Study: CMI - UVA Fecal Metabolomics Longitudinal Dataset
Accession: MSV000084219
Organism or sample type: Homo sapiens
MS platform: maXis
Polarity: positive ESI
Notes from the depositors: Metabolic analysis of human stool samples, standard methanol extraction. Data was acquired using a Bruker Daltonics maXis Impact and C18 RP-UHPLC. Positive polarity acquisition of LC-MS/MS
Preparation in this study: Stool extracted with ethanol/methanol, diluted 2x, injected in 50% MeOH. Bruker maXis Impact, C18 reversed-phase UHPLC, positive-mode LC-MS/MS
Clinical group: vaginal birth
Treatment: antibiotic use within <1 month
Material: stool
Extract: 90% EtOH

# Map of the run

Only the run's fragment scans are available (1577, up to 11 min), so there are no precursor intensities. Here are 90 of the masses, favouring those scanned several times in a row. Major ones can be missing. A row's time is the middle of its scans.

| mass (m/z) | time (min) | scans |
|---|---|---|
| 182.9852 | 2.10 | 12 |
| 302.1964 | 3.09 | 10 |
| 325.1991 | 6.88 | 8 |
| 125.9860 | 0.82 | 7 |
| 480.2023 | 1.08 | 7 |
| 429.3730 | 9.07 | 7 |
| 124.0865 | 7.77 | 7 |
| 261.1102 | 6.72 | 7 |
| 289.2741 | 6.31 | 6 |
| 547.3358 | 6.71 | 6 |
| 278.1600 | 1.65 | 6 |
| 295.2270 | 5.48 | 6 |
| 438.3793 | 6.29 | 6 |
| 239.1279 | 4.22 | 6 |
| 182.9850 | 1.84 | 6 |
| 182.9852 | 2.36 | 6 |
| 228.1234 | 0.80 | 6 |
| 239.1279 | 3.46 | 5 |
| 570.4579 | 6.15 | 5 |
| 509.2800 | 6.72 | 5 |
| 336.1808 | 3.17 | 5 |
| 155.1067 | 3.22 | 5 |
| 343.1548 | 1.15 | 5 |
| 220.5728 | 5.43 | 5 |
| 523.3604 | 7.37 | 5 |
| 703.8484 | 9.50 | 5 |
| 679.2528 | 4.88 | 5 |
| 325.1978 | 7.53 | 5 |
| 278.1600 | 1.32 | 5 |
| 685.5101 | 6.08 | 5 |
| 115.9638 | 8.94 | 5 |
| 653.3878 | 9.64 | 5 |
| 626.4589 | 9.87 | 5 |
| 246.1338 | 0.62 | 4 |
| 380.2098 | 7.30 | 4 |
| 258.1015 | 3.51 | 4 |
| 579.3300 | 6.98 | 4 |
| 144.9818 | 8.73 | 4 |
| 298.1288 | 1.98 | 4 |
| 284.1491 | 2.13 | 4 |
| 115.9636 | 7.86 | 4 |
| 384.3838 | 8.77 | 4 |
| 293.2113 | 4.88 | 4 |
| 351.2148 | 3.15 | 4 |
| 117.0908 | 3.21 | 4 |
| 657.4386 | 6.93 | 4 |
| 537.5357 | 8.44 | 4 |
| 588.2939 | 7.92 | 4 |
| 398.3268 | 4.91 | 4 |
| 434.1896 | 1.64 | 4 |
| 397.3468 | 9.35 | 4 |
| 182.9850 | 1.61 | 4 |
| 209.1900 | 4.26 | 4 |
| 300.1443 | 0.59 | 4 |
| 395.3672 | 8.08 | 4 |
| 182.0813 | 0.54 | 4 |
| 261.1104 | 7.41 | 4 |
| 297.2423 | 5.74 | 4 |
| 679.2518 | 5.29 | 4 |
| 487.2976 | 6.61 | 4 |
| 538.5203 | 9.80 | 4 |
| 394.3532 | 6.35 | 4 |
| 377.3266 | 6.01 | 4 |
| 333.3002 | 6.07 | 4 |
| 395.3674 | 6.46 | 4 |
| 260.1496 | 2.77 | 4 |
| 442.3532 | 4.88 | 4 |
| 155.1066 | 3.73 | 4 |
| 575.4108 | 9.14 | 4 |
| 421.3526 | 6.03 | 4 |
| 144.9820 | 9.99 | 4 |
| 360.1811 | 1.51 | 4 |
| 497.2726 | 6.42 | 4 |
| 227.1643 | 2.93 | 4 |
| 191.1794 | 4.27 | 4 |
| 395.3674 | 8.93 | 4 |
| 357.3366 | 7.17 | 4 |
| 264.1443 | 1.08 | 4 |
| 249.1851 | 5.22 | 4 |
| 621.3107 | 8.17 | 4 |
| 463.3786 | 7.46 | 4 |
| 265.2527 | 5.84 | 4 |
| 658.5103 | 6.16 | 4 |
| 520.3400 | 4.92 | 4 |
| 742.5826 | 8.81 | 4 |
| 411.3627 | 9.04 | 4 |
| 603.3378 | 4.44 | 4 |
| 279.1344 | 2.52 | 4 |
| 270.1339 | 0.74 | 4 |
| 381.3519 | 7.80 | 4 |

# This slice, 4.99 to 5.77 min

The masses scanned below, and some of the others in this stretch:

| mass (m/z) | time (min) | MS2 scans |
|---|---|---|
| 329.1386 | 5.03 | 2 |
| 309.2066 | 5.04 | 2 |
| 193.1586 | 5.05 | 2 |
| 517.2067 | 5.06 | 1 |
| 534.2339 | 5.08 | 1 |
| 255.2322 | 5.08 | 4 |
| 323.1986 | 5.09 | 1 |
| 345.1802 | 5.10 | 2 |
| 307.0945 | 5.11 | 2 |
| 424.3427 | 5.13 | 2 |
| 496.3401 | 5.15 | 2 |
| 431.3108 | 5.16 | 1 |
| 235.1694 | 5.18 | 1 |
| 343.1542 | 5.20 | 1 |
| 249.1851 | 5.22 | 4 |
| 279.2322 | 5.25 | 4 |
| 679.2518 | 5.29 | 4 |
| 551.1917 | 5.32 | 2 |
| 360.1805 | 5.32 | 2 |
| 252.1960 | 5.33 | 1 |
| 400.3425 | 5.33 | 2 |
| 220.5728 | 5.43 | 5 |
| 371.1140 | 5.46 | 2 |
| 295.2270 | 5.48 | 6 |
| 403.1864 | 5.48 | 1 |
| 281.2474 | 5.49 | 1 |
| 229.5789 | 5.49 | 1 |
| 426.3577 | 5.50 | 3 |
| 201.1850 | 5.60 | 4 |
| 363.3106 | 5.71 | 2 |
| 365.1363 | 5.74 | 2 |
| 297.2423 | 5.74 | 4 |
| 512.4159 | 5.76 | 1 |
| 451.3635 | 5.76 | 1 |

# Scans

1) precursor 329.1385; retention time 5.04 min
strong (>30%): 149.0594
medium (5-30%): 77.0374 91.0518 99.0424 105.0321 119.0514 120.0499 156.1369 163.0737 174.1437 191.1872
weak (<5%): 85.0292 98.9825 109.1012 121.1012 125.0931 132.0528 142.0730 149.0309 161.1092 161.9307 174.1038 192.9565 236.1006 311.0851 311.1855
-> Ion C19H21O5+, likely [M+H]+ of C19H20O5; structure open.
Ranked candidates for C19H20O5 [M+H]+: 14% 2-(2-benzoyloxypropoxy)ethyl benzoate, CC(COCCOC(=O)c1ccccc1)OC(=O)c1ccccc1 | 86% not listed

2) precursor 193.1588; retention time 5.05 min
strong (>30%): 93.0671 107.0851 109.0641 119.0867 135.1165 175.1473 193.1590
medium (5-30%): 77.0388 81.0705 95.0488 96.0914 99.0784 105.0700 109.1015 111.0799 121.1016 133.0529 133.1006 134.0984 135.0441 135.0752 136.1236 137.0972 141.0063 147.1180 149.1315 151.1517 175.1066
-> Peaks explained: 175.1473 C13H19+, 135.1165 C10H15+, 109.0641 C7H9O+, 107.0851 C8H11+. The ion is C13H21O+.
Ranked candidates for C13H20O [M+H]+: 25% Ionone, CC(=O)C=CC1C(C)=CCCC1(C)C | 18% beta-ionone, CC(=O)C=CC1=C(C)CCCC1(C)C | 9% Cycloionone, CC1=CC=C2C(C)(C)CCCC2(C)O1 | 48% not listed

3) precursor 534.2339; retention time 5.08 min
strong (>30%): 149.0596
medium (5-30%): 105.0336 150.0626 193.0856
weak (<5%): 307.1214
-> Ion C27H36NO10+, likely [M+NH4]+ of C27H32O10; structure open. Likely class: Benzene and substituted derivatives.
Ranked candidates for C27H32O10 [M+NH4]+: 20% O=C(CCCC(=O)OCCOCCOC(=O)c1ccccc1)OCCOCCOC(=O)c1ccccc1 (in silico) | 80% not listed

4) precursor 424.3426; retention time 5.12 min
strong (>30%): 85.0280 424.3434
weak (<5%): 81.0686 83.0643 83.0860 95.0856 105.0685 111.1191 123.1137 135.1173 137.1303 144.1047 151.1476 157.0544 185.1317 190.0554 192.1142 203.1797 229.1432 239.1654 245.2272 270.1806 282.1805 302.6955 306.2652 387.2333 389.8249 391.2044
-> The ion is C25H46NO4+. Likely class: Fatty Acyls.

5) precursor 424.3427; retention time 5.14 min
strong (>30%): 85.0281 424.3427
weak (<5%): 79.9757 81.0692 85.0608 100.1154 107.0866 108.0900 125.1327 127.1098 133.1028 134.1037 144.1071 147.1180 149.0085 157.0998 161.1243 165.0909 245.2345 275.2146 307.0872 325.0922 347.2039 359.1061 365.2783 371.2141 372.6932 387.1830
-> The ion is C25H46NO4+.

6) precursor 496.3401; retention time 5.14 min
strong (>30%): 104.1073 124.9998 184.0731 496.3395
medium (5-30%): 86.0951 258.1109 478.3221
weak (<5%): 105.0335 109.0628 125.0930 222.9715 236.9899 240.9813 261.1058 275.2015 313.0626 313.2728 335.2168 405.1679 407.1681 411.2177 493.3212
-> Peaks explained: 184.0731 C5H15NO4P+, 124.9998 C2H6O4P+, 105.0335 C7H5O+, 104.1073 C5H14NO+. Lipid: LPC 16:0 (C24H50NO7P, [M+H]+). Branching and the place of the chain on the backbone are not determined.

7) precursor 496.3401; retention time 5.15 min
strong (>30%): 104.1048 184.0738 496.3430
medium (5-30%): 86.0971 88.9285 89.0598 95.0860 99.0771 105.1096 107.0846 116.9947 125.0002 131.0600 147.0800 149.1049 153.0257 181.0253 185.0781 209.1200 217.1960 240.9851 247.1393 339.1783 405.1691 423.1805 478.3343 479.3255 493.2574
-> Small ions: 131.0600 C8H7N2+, 95.0860 C7H11+, 89.0598 C4H9O2+. Formula: undetermined. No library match.

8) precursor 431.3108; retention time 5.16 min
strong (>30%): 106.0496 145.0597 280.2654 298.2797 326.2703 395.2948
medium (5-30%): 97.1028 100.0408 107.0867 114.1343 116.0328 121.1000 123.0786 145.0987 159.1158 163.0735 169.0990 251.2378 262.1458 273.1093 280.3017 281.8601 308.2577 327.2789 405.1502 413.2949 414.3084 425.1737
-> Best ion formula, uncertain: C22H43N2O6+.

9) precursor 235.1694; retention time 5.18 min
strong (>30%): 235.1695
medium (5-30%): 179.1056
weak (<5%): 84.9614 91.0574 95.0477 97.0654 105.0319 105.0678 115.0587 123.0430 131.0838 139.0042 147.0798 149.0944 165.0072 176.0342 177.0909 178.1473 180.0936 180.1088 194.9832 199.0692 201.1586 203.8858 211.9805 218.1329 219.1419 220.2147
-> Losses from the precursor: C4H8 to 179.1056. Ion C15H23O2+, likely [M+H]+ of C15H22O2; structure open.

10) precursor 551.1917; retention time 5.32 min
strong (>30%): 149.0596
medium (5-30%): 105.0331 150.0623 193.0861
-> Peaks explained: 193.0861 C11H13O3+, 149.0596 C9H9O2+, 105.0331 C7H5O+. The ion is C30H31O10+.

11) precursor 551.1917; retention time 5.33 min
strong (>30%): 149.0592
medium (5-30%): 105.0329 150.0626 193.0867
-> The ion is C30H31O10+.

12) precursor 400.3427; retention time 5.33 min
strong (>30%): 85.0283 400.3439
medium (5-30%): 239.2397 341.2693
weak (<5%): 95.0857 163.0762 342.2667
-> [M+H]+ of CAR 16:0, C23H45NO4 (rule-based lipid annotation).

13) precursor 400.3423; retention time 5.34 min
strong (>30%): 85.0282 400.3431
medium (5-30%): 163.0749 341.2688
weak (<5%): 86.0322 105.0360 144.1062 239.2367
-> The ion is C23H46NO4+.

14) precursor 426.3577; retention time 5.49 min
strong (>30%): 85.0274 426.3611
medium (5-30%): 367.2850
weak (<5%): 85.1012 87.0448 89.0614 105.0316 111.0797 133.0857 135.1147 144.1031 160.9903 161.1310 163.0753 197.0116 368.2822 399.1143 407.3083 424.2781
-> Level 3: CAR 18:1 | C25H47NO4 | [M+H]+.

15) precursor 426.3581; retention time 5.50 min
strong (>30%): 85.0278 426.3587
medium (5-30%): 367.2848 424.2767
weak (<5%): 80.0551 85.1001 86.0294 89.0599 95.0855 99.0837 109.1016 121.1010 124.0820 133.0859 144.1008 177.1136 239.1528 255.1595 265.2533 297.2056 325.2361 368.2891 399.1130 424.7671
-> Peaks explained: 367.2848 C22H39O4+, 265.2533 C18H33O+, 121.1010 C9H13+, 85.0278 C4H5O2+. acylcarnitine; CAR 18:1; C25H47NO4; [M+H]+.

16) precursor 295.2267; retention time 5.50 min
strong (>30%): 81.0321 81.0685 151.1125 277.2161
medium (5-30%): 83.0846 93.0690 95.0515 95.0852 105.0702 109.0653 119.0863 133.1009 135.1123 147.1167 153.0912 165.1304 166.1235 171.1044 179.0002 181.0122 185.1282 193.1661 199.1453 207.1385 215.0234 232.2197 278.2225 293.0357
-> The ion is C18H31O3+.

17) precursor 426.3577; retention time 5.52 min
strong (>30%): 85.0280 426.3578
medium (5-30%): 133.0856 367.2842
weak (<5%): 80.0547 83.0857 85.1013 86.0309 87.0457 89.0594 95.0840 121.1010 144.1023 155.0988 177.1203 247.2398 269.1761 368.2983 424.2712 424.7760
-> CAR 18:1, C25H47NO4, [M+H]+; acylcarnitine by its class-specific fragments. The chain is known only by its carbons and double bonds.

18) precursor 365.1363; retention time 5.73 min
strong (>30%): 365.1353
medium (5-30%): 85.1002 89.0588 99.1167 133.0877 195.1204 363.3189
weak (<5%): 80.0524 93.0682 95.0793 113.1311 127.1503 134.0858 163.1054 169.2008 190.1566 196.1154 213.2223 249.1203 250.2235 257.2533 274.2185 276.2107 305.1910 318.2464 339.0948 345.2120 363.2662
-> Best ion formula, uncertain: C20H22NaO5+. Another ion of the same compound would help confirm this.

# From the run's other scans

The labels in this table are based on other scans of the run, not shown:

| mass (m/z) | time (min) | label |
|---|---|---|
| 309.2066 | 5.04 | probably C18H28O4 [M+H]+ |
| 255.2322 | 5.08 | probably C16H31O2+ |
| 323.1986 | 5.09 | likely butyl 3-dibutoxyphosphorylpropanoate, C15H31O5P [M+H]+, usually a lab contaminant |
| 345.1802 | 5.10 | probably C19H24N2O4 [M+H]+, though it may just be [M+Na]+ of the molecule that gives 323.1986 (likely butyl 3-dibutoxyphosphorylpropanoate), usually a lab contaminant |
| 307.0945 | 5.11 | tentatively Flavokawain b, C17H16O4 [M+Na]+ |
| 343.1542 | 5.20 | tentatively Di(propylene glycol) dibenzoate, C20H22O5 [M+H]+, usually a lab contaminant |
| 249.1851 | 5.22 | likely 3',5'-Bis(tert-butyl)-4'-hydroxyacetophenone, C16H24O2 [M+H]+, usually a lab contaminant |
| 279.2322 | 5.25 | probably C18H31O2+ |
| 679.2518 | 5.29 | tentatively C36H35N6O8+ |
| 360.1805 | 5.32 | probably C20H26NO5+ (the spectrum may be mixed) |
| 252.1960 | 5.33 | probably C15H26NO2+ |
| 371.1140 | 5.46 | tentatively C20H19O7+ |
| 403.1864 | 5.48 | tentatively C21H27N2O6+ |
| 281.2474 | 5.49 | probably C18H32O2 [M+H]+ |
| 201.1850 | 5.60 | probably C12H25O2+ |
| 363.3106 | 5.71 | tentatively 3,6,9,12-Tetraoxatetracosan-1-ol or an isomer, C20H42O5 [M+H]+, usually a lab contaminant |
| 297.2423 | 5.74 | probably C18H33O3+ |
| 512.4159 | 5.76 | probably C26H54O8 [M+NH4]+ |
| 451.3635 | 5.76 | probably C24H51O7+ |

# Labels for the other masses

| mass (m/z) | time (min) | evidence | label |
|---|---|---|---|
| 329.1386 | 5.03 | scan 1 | probably C19H20O5 [M+H]+ |
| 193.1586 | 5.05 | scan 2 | C13H21O+ |
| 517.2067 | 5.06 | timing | probably [M+H]+ of the molecule that gives 534.2339 (C27H32O10) |
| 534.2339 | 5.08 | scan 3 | probably C27H32O10 [M+NH4]+ |
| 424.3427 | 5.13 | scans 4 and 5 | C25H46NO4+ |
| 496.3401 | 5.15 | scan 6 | LPC 16:0, C24H50NO7P [M+H]+ |
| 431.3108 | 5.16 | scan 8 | tentatively C22H43N2O6+ |
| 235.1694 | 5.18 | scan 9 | probably C15H22O2 [M+H]+ |
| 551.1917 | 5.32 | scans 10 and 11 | C30H31O10+ |
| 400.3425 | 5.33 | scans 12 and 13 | CAR 16:0, C23H45NO4 [M+H]+ |
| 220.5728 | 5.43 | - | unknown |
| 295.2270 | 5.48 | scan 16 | C18H31O3+ |
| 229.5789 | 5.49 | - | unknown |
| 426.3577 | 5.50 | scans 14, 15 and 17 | CAR 18:1, C25H47NO4 [M+H]+ |
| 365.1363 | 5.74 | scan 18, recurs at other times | tentatively C20H22NaO5+ (perhaps background, or a peak's tail) |

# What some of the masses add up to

- At 5.08 min, 2 masses probably come from one molecule, C27H32O10: 534.2339 [M+NH4]+ and 517.2067 [M+H]+.